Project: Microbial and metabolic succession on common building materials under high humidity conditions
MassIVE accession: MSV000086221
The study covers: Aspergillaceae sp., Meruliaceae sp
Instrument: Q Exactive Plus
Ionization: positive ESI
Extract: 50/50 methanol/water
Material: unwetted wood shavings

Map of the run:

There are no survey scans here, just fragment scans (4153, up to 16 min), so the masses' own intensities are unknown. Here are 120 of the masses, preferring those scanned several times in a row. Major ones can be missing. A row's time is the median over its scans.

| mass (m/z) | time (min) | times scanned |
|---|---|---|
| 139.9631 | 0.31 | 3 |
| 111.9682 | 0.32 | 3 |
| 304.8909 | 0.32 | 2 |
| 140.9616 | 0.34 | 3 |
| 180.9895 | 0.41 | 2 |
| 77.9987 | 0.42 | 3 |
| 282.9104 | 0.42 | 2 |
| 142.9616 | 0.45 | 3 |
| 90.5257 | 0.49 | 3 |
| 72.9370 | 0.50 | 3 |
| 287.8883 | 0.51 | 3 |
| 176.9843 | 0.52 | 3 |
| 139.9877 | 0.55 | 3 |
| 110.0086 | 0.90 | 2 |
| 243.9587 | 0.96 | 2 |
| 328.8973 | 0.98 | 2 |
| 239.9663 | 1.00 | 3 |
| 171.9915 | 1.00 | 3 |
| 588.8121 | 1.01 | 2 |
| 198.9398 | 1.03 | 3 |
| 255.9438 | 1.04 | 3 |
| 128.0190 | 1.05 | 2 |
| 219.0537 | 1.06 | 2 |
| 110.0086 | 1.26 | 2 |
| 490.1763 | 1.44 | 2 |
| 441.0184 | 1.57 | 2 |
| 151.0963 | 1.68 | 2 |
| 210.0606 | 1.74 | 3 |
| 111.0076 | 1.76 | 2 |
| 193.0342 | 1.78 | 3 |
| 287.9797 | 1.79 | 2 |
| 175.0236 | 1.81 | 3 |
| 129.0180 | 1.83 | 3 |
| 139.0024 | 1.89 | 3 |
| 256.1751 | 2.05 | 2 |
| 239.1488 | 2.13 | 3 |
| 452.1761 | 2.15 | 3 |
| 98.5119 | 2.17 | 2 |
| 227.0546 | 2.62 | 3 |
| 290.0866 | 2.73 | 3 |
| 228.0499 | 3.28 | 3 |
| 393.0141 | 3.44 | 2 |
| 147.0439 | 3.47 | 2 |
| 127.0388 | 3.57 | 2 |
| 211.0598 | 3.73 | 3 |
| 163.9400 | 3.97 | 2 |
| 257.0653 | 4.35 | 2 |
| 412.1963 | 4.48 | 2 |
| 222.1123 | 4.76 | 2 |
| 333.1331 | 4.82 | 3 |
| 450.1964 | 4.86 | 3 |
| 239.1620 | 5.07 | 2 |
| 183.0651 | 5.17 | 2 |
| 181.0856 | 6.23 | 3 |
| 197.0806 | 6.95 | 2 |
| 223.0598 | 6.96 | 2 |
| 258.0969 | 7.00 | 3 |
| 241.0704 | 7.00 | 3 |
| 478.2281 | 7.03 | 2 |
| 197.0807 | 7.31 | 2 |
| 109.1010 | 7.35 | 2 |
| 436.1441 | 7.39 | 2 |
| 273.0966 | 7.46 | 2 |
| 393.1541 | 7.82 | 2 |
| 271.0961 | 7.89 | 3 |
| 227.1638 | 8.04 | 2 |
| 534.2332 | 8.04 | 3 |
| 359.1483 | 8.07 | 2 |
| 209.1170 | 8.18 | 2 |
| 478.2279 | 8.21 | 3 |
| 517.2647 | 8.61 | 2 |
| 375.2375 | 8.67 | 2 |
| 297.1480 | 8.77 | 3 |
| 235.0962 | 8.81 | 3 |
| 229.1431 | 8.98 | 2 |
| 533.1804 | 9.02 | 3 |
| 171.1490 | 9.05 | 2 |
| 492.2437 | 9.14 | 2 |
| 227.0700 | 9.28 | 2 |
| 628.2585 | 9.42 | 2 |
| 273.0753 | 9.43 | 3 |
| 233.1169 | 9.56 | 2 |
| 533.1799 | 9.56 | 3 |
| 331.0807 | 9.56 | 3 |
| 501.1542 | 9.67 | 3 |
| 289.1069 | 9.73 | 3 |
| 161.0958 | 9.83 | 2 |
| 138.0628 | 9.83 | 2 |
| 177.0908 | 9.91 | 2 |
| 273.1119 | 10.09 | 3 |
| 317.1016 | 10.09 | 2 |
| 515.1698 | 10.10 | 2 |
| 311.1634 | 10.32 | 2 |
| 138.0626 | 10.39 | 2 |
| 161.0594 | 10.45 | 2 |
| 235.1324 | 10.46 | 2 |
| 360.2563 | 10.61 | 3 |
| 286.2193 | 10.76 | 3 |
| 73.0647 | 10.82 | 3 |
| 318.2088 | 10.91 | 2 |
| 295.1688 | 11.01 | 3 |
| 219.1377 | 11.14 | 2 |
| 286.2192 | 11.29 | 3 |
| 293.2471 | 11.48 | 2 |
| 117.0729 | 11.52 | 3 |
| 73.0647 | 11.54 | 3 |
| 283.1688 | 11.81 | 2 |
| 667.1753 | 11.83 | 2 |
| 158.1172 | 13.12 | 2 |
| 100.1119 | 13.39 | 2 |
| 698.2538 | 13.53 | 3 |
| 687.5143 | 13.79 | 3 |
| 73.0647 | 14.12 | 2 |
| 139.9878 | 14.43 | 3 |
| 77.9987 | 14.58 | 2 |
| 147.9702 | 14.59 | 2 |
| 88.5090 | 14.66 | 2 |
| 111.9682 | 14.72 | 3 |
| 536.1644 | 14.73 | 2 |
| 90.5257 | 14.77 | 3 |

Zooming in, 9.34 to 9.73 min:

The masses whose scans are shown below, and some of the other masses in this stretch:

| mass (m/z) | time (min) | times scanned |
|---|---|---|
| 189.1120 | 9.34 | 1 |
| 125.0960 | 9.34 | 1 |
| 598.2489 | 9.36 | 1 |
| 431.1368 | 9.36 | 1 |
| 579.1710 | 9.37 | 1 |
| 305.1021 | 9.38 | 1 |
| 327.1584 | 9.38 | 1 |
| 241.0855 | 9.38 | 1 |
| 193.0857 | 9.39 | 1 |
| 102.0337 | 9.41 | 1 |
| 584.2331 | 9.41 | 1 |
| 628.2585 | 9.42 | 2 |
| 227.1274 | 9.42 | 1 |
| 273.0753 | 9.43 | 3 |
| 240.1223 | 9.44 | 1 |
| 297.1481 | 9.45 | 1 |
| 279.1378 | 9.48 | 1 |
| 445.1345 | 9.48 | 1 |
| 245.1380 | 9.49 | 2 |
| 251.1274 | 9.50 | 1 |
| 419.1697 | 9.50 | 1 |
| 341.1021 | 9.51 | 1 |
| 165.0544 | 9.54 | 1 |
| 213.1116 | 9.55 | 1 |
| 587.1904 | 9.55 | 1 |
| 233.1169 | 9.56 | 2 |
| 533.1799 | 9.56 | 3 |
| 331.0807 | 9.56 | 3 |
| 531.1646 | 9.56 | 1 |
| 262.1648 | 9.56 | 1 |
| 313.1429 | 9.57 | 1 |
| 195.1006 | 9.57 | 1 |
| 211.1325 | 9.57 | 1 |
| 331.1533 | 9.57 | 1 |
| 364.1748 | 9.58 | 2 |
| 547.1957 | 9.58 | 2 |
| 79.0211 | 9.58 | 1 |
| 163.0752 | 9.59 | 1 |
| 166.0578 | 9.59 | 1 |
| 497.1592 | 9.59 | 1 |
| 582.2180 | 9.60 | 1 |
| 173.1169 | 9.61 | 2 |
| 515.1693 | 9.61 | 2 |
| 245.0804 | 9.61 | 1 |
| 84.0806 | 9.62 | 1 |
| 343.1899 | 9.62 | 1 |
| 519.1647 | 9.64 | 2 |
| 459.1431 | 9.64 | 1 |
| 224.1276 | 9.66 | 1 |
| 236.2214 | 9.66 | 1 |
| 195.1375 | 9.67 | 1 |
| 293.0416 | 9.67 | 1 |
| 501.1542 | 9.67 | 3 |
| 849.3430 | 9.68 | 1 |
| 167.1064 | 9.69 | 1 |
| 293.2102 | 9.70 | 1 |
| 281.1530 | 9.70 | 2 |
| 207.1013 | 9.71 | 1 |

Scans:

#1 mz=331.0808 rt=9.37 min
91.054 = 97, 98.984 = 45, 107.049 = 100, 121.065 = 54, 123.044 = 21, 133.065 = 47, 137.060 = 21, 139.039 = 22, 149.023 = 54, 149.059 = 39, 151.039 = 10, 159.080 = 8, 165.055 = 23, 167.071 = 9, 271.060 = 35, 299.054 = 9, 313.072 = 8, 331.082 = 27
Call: Composition C17H15O7+; not identified further. Estimated probability 0.94.
Peaks: 91.054 C7H7+; 107.049 C7H7O+; 121.065 C8H9O+; 123.044 C7H7O2+; 133.065 C9H9O+ loss of C8H6O6; 137.060 C8H9O2+ loss of C9H6O5; 139.039 C7H7O3+ loss of C10H8O4; 149.023 C8H5O3+ loss of C9H10O4; 149.059 C9H9O2+ loss of C8H6O5; 151.039 C8H7O3+ loss of C9H8O4; 159.080 C11H11O+ loss of C6H4O6; 165.055 C9H9O3+ loss of C8H6O4; 167.071 C9H11O3+ loss of C8H4O4; 271.060 C15H11O5+ loss of C2H4O2; 299.054 C16H11O6+ loss of CH4O; 313.072 C17H13O6+ loss of H2O; 331.082 C17H15O7+ precursor

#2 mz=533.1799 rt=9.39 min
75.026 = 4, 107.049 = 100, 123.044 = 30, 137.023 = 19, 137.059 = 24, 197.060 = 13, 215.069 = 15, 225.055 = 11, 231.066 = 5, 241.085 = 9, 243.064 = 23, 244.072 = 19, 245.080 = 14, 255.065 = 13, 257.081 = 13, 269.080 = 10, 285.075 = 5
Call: Ion C30H29O9+, likely [M+H]+ of C30H28O9; structure open. Estimated probability 0.97.
Peaks: 107.049 C7H7O+; 123.044 C7H7O2+; 137.023 C7H5O3+; 137.059 C8H9O2+; 197.060 C13H9O2+; 215.069 C13H11O3+; 225.055 C14H9O3+; 231.066 C13H11O4+; 241.085 C15H13O3+; 243.064 C14H11O4+; 244.072 C14H12O4+•; 245.080 C14H13O4+; 255.065 C15H11O4+; 257.081 C15H13O4+; 269.080 C16H13O4+; 285.075 C16H13O5+

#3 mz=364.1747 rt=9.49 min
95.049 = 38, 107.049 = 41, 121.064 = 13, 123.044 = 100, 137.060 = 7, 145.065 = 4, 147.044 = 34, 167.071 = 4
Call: Ion C19H26NO6+, likely [M+NH4]+ of C19H22O6; structure open. Estimated probability 0.91.
Peaks: 95.049 C6H7O+; 107.049 C7H7O+; 121.064 C8H9O+; 123.044 C7H7O2+; 137.060 C8H9O2+; 145.065 C10H9O+; 147.044 C9H7O2+; 167.071 C9H11O3+ loss of C10H15NO3

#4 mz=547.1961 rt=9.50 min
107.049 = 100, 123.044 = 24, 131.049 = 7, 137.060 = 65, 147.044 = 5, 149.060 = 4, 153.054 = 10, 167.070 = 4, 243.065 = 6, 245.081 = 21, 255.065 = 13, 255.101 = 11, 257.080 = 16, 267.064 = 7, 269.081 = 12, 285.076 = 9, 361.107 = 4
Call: Best ion formula, uncertain: C31H31O9+. Estimated probability 0.51.
Peaks: 107.049 C7H7O+; 123.044 C7H7O2+; 131.049 C9H7O+; 137.060 C8H9O2+; 147.044 C9H7O2+; 149.060 C9H9O2+; 153.054 C8H9O3+; 167.070 C9H11O3+; 243.065 C14H11O4+; 245.081 C14H13O4+; 255.065 C15H11O4+; 255.101 C16H15O3+; 257.080 C15H13O4+; 267.064 C16H11O4+; 269.081 C16H13O4+; 285.076 C16H13O5+; 361.107 C22H17O5+ loss of C9H14O4

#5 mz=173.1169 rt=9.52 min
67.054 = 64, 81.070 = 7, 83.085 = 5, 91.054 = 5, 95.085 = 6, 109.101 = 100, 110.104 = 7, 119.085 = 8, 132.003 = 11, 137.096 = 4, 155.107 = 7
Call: Ion C9H17O3+, likely [M+H]+ of C9H16O3; structure open. Estimated probability 0.98.
Peaks: 67.054 C5H7+ loss of C4H10O3; 81.070 C6H9+ loss of C3H8O3; 83.085 C6H11+ loss of C3H6O3; 91.054 C7H7+; 95.085 C7H11+ loss of C2H6O3; 109.101 C8H13+ loss of CH2O2 + H2O; 119.085 C9H11+ loss of 3 H2O; 137.096 C9H13O+ loss of 2 H2O; 155.107 C9H15O2+ loss of H2O

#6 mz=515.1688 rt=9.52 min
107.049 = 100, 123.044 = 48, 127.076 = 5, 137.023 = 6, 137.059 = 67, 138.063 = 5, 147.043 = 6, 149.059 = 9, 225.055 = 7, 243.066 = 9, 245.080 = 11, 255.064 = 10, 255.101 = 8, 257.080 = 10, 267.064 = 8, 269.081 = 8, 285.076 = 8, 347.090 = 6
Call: Comes out with scan 2, and the two masses fit one molecule, C30H28O9, as [M+H]+ there and [M+H-H2O]+ here. So this ion is probably C30H27O8+.
Peaks: 107.049 C7H7O+; 123.044 C7H7O2+; 127.076 C7H11O2+; 137.023 C7H5O3+; 137.059 C8H9O2+; 147.043 C9H7O2+; 149.059 C9H9O2+; 225.055 C14H9O3+; 243.066 C14H11O4+; 245.080 C14H13O4+; 255.064 C15H11O4+; 255.101 C16H15O3+; 257.080 C15H13O4+; 267.064 C16H11O4+; 269.081 C16H13O4+; 285.076 C16H13O5+; 347.090 C21H15O5+ loss of C9H12O3

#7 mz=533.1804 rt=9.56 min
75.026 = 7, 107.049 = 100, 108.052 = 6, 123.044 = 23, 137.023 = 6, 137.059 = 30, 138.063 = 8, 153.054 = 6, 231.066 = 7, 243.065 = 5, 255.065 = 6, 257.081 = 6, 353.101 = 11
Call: Ion C30H29O9+, likely [M+H]+ of C30H28O9; structure open. Estimated probability 0.97.
Peaks: 107.049 C7H7O+; 123.044 C7H7O2+; 137.023 C7H5O3+; 137.059 C8H9O2+; 153.054 C8H9O3+; 231.066 C13H11O4+; 243.065 C14H11O4+; 255.065 C15H11O4+; 257.081 C15H13O4+; 353.101 C20H17O6+ loss of C10H12O3

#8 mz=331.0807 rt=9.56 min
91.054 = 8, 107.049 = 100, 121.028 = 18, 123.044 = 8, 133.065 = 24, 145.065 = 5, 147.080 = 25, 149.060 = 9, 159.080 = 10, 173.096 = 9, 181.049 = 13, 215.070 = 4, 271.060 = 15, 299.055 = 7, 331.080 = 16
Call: Best ion formula, uncertain: C17H15O7+. Estimated probability 0.89.
Peaks: 91.054 C7H7+; 107.049 C7H7O+; 121.028 C7H5O2+; 123.044 C7H7O2+; 133.065 C9H9O+ loss of C8H6O6; 145.065 C10H9O+ loss of C7H6O6; 147.080 C10H11O+ loss of C7H4O6; 149.060 C9H9O2+ loss of C8H6O5; 159.080 C11H11O+ loss of C6H4O6; 181.049 C9H9O4+ loss of C8H6O3; 215.070 C13H11O3+ loss of C4H4O4; 271.060 C15H11O5+ loss of C2H4O2; 299.055 C16H11O6+ loss of CH4O; 331.080 C17H15O7+ precursor

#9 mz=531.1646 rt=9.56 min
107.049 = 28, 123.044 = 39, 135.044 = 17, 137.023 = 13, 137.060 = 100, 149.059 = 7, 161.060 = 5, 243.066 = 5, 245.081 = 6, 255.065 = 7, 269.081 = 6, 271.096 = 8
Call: Composition C30H27O9+; not identified further. Another ion of the same compound would help confirm this. Estimated probability 0.92.
Peaks: 107.049 C7H7O+; 123.044 C7H7O2+; 135.044 C8H7O2+; 137.023 C7H5O3+; 137.060 C8H9O2+; 149.059 C9H9O2+; 161.060 C10H9O2+; 243.066 C14H11O4+; 245.081 C14H13O4+; 255.065 C15H11O4+; 269.081 C16H13O4+; 271.096 C16H15O4+

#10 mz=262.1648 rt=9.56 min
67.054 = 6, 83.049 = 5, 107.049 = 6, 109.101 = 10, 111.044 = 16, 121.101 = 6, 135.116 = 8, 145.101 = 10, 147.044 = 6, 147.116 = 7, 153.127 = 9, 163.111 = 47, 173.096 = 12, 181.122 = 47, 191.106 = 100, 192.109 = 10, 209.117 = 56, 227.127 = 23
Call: Ion C12H24NO5+, likely [M+NH4]+ of C12H20O5; structure open. Estimated probability 0.98.
Peaks: 67.054 C5H7+ loss of C7H17NO5; 83.049 C5H7O+ loss of C7H17NO4; 107.049 C7H7O+; 109.101 C8H13+ loss of C4H11NO5; 111.044 C6H7O2+; 121.101 C9H13+; 135.116 C10H15+; 145.101 C11H13+; 147.116 C11H15+; 153.127 C10H17O+ loss of C2H7NO4; 163.111 C11H15O+; 173.096 C12H13O+; 181.122 C11H17O2+; 191.106 C12H15O2+; 209.117 C12H17O3+ loss of 2 H2O + NH3; 227.127 C12H19O4+ loss of H2O + NH3

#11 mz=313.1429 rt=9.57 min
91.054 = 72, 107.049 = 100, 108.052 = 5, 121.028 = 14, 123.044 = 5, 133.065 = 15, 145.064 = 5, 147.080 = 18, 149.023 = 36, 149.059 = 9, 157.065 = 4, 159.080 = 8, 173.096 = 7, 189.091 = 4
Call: Ion C19H21O4+, likely [M+H]+ of C19H20O4; structure open. Estimated probability 0.95.
Peaks: 91.054 C7H7+; 107.049 C7H7O+; 121.028 C7H5O2+ loss of C12H16O2; 123.044 C7H7O2+ loss of C12H14O2; 133.065 C9H9O+ loss of C10H12O3; 145.064 C10H9O+ loss of C9H12O3; 147.080 C10H11O+ loss of C9H10O3; 149.023 C8H5O3+ loss of C11H16O; 149.059 C9H9O2+ loss of C10H12O2; 157.065 C11H9O+ loss of C8H12O3; 159.080 C11H11O+ loss of C8H10O3; 173.096 C12H13O+ loss of C7H8O3; 189.091 C12H13O2+ loss of C7H8O2

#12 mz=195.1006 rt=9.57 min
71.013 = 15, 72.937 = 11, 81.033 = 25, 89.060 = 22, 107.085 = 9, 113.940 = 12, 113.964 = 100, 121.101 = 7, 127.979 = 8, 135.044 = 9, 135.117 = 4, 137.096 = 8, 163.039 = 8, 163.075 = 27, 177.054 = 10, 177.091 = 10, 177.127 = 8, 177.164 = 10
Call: Ion C11H15O3+, likely [M+H]+ of C11H14O3; structure open. Much of the strong signal is not assigned to this ion.

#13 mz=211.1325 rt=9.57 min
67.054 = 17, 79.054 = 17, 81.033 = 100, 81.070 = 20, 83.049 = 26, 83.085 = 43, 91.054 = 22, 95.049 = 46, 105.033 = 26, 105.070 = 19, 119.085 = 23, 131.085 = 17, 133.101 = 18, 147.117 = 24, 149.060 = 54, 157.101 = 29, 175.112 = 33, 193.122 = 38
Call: Composition C12H19O3+; not identified further. Estimated probability 1.00.
Peaks: 67.054 C5H7+ loss of C7H12O3; 79.054 C6H7+ loss of C6H12O3; 81.033 C5H5O+ loss of C7H14O2; 81.070 C6H9+ loss of C6H10O3; 83.049 C5H7O+ loss of C7H12O2; 83.085 C6H11+ loss of C6H8O3; 91.054 C7H7+ loss of C5H12O3; 95.049 C6H7O+ loss of C6H12O2; 105.033 C7H5O+; 105.070 C8H9+ loss of C4H10O3; 119.085 C9H11+ loss of C3H8O3; 131.085 C10H11+; 133.101 C10H13+ loss of C2H6O3; 147.117 C11H15+ loss of CH2O2 + H2O; 149.060 C9H9O2+; 157.101 C12H13+ loss of 3 H2O; 175.112 C12H15O+ loss of 2 H2O; 193.122 C12H17O2+ loss of H2O

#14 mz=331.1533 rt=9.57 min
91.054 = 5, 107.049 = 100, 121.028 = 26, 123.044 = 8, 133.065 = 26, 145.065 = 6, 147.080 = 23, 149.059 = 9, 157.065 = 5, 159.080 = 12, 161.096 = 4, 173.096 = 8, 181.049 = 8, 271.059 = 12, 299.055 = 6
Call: Ion C19H23O5+, likely [M+H]+ of C19H22O5; structure open. Estimated probability 0.84.
Peaks: 91.054 C7H7+; 107.049 C7H7O+; 121.028 C7H5O2+; 123.044 C7H7O2+; 133.065 C9H9O+ loss of C10H14O4; 145.065 C10H9O+ loss of C9H14O4; 147.080 C10H11O+ loss of C9H12O4; 149.059 C9H9O2+ loss of C10H14O3; 157.065 C11H9O+ loss of C8H14O4; 159.080 C11H11O+ loss of C8H12O4; 161.096 C11H13O+ loss of C8H10O4; 173.096 C12H13O+ loss of C7H10O4; 181.049 C9H9O4+ loss of C10H14O
Structure candidates for C19H22O5 [M+H]+, most likely first: Oc1ccc(CCC2CCC(O)C(O)(c3ccc(O)cc3)O2)cc1, p=0.07; Oc1ccc(CCC2CC(O)C(O)C(c3ccc(O)cc3)O2)cc1, p=0.04; not listed, p=0.89

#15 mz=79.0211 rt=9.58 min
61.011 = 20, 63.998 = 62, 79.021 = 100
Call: C2H6OS, seen as [M+H]+; assigned to Dimethyl sulfoxide, C[S+](C)[O-]. Estimated probability 0.90.
Peaks: 61.011 C2H5S+ loss of H2O; 79.021 C2H7OS+ precursor
Structure candidates for C2H6OS [M+H]+, most likely first: Dimethyl sulfoxide, C[S+](C)[O-], p=0.90; not listed, p=0.10

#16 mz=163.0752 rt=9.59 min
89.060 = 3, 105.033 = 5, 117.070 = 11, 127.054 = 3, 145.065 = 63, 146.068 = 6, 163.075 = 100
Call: Composition C10H11O2+; not identified further. Estimated probability 1.00.
Peaks: 105.033 C7H5O+ loss of C3H6O; 117.070 C9H9+ loss of CH2O2; 127.054 C10H7+ loss of 2 H2O; 145.065 C10H9O+ loss of H2O; 163.075 C10H11O2+ precursor

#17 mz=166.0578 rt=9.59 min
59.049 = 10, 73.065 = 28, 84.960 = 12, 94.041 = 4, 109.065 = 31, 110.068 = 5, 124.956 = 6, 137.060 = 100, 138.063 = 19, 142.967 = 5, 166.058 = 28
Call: Composition C9H9O3+; not identified further. What was isolated is the M+1 isotope of that ion. Estimated probability 0.98.

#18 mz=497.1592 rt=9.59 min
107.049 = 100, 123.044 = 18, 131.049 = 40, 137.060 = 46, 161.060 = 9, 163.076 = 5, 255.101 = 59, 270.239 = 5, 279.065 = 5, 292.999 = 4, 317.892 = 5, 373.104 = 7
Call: This mass peaks at the same time as that of scan 2, and the two masses fit one molecule, C30H28O9, as [M+H]+ there and [M+H-2H2O]+ here. The ion is then C30H25O7+.
Peaks: 107.049 C7H7O+; 123.044 C7H7O2+; 131.049 C9H7O+; 137.060 C8H9O2+; 161.060 C10H9O2+; 163.076 C10H11O2+; 255.101 C16H15O3+; 279.065 C17H11O4+

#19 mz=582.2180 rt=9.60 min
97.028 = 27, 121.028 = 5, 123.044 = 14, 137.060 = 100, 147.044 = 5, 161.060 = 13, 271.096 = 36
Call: Best ion formula, uncertain: C27H36NO13+. Estimated probability 0.81.
Peaks: 97.028 C5H5O2+; 121.028 C7H5O2+; 123.044 C7H7O2+; 137.060 C8H9O2+; 147.044 C9H7O2+; 161.060 C10H9O2+; 271.096 C16H15O4+

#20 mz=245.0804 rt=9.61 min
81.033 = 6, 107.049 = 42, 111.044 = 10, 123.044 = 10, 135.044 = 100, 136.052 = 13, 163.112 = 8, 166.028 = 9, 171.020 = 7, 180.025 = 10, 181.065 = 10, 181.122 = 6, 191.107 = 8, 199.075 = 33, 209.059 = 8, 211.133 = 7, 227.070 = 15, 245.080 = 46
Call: Level 3: C14H12O4 | [M+H]+ | piceatannol or isomer | Oc1cc(O)cc(C=Cc2ccc(O)c(O)c2)c1. Class: Stilbenes.
Peaks: 107.049 C7H7O+ loss of C7H6O3; 111.044 C6H7O2+ loss of C8H6O2; 123.044 C7H7O2+ loss of C7H6O2; 135.044 C8H7O2+ loss of C6H6O2; 136.052 C8H8O2+•; 181.065 C13H9O+ loss of CH2O2 + H2O; 199.075 C13H11O2+ loss of CH2O2; 209.059 C14H9O2+ loss of 2 H2O; 227.070 C14H11O3+ loss of H2O; 245.080 C14H13O4+ precursor

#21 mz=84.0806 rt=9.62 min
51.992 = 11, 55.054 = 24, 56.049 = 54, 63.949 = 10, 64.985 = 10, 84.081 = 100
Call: Ion C5H10N+, likely [M+H]+ of C5H9N; structure open. Estimated probability 0.97.
Peaks: 55.054 C4H7+ loss of CH3N; 56.049 C3H6N+ loss of C2H4; 84.081 C5H10N+ precursor
Structure candidates for C5H9N [M+H]+, most likely first: Pentanenitrile, CCCCC#N, p=0.38; 2-methyl-1-azabicyclo[1.1.1]pentane, CC1C2CN1C2, p=0.11; 3-methyl-1-azabicyclo[2.1.0]pentane, CC1CN2CC12, p=0.10; not listed, p=0.41

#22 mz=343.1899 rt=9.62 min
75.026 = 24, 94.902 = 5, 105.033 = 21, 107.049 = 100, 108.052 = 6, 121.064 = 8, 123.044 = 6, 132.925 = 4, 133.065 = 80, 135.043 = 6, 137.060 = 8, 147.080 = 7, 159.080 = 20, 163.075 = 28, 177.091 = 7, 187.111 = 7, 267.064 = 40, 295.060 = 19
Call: Ion C21H27O4+, likely [M+H]+ of C21H26O4; structure open. Estimated probability 0.85.
Peaks: 105.033 C7H5O+; 107.049 C7H7O+; 121.064 C8H9O+; 123.044 C7H7O2+; 133.065 C9H9O+; 135.043 C8H7O2+; 137.060 C8H9O2+; 147.080 C10H11O+ loss of C11H16O3; 159.080 C11H11O+ loss of C10H16O3; 163.075 C10H11O2+ loss of C11H16O2; 177.091 C11H13O2+ loss of C10H14O2; 187.111 C13H15O+ loss of C8H12O3

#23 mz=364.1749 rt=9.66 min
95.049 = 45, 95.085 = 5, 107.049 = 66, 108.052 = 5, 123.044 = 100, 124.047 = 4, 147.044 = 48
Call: Ion C19H26NO6+, likely [M+NH4]+ of C19H22O6; structure open. Estimated probability 0.91.
Peaks: 95.049 C6H7O+; 95.085 C7H11+; 107.049 C7H7O+; 123.044 C7H7O2+; 147.044 C9H7O2+

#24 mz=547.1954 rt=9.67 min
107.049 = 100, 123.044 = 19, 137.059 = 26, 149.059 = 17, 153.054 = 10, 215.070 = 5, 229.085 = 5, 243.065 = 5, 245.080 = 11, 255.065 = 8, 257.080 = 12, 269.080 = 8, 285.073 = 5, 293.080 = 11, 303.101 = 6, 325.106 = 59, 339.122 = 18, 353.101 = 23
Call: Best ion formula, uncertain: C31H31O9+. Estimated probability 0.51.
Peaks: 107.049 C7H7O+; 123.044 C7H7O2+; 137.059 C8H9O2+; 149.059 C9H9O2+; 153.054 C8H9O3+; 215.070 C13H11O3+; 229.085 C14H13O3+; 243.065 C14H11O4+; 245.080 C14H13O4+; 255.065 C15H11O4+; 257.080 C15H13O4+; 269.080 C16H13O4+; 293.080 C18H13O4+; 303.101 C20H15O3+; 325.106 C19H17O5+; 339.122 C20H19O5+; 353.101 C20H17O6+ loss of C11H14O3

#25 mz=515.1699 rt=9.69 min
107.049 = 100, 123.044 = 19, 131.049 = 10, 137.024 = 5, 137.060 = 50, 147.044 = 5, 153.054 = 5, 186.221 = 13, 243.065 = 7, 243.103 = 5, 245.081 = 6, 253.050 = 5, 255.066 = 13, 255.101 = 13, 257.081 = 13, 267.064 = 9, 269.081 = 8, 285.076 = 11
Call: This mass peaks at the same time as that of scan 2, and the two masses fit one molecule, C30H28O9, as [M+H]+ there and [M+H-H2O]+ here. So this ion is probably C30H27O8+.
Peaks: 107.049 C7H7O+; 123.044 C7H7O2+; 131.049 C9H7O+; 137.024 C7H5O3+; 137.060 C8H9O2+; 147.044 C9H7O2+; 153.054 C8H9O3+; 243.065 C14H11O4+; 245.081 C14H13O4+; 253.050 C15H9O4+; 255.066 C15H11O4+; 255.101 C16H15O3+; 257.081 C15H13O4+; 267.064 C16H11O4+; 269.081 C16H13O4+; 285.076 C16H13O5+

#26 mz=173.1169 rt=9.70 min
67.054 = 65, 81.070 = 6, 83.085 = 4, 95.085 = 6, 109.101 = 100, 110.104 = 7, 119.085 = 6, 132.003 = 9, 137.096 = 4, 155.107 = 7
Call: Composition C9H17O3+; not identified further. Estimated probability 1.00.
Peaks: 67.054 C5H7+ loss of C4H10O3; 81.070 C6H9+ loss of C3H8O3; 83.085 C6H11+ loss of C3H6O3; 95.085 C7H11+ loss of C2H6O3; 109.101 C8H13+ loss of CH2O2 + H2O; 119.085 C9H11+ loss of 3 H2O; 137.096 C9H13O+ loss of 2 H2O; 155.107 C9H15O2+ loss of H2O

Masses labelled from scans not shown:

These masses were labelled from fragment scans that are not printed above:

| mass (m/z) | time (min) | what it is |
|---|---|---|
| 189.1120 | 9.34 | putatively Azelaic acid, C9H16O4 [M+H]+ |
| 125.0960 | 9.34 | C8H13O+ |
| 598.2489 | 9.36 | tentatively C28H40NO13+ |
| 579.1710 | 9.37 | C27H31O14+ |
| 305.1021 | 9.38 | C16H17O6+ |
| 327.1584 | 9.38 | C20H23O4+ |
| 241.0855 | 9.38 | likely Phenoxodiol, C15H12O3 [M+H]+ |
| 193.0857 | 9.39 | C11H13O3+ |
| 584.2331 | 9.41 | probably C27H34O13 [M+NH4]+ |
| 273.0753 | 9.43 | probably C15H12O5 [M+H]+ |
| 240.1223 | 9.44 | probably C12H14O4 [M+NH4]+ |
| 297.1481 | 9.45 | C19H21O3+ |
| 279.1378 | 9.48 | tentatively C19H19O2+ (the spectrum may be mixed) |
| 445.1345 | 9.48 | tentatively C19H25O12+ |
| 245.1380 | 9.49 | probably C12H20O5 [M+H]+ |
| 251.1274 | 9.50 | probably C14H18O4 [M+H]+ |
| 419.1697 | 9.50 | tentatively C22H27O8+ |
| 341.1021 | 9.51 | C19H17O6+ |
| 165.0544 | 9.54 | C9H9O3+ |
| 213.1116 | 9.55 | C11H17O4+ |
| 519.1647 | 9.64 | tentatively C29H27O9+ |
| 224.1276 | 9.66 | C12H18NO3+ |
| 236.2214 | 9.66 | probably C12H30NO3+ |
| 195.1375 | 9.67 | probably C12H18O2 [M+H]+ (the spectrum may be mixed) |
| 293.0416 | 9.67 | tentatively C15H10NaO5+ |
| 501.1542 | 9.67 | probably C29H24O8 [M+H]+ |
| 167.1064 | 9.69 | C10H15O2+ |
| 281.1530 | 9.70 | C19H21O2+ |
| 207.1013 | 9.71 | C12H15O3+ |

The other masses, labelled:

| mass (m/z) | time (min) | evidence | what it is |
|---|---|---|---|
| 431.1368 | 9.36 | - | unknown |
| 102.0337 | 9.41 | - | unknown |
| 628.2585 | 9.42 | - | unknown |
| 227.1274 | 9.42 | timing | probably [M+H-H2O]+ of the molecule that gives 245.1380 (C12H20O5) |
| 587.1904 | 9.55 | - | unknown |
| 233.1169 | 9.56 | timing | probably [M+H-H2O]+ of the molecule that gives 251.1274 (C14H18O4) |
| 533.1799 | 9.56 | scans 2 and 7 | probably C30H28O9 [M+H]+ |
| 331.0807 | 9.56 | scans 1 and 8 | C17H15O7+ |
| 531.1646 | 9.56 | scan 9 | probably C30H27O9+ |
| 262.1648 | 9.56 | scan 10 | probably C12H20O5 [M+NH4]+ |
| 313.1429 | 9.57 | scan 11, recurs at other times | probably C19H20O4 [M+H]+ (perhaps background, or a peak's tail) |
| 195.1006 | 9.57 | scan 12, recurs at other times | probably C11H14O3 [M+H]+ (the spectrum may be mixed) (perhaps background, or a peak's tail) |
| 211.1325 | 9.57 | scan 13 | C12H19O3+ |
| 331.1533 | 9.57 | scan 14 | probably C19H22O5 [M+H]+ |
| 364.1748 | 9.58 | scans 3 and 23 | probably C19H22O6 [M+NH4]+ |
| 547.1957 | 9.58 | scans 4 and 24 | tentatively C31H31O9+ |
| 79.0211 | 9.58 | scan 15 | Dimethyl sulfoxide, C2H6OS [M+H]+, usually a lab contaminant |
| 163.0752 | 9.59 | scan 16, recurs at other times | C10H11O2+ (perhaps background, or a peak's tail) |
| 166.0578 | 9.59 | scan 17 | perhaps an isotope peak of C9H9O3+ |
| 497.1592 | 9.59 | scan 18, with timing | probably [M+H-2H2O]+ of the molecule that gives 533.1799 (C30H28O9) |
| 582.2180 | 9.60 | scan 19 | tentatively C27H36NO13+ |
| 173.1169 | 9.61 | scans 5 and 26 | probably C9H16O3 [M+H]+ |
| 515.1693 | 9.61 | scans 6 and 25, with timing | probably [M+H-H2O]+ of the molecule that gives 533.1799 (C30H28O9) |
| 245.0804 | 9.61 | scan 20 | tentatively piceatannol or an isomer, C14H12O4 [M+H]+ |
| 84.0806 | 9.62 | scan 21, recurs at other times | probably C5H9N [M+H]+ (perhaps background, or a peak's tail) |
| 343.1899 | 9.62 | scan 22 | probably C21H26O4 [M+H]+ |
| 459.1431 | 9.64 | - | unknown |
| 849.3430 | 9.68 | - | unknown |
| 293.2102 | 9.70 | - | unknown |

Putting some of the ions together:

- At 9.49 min, 2 masses probably come from one molecule, C12H20O5: 245.1380 [M+H]+ and 227.1274 [M+H-H2O]+.
- At 9.50 min, 2 masses probably come from one molecule, C14H18O4: 251.1274 [M+H]+ and 233.1169 [M+H-H2O]+.
- At 9.56 min, 3 masses probably come from one molecule, C30H28O9: 533.1799 [M+H]+, 515.1693 [M+H-H2O]+ and 497.1592 [M+H-2H2O]+.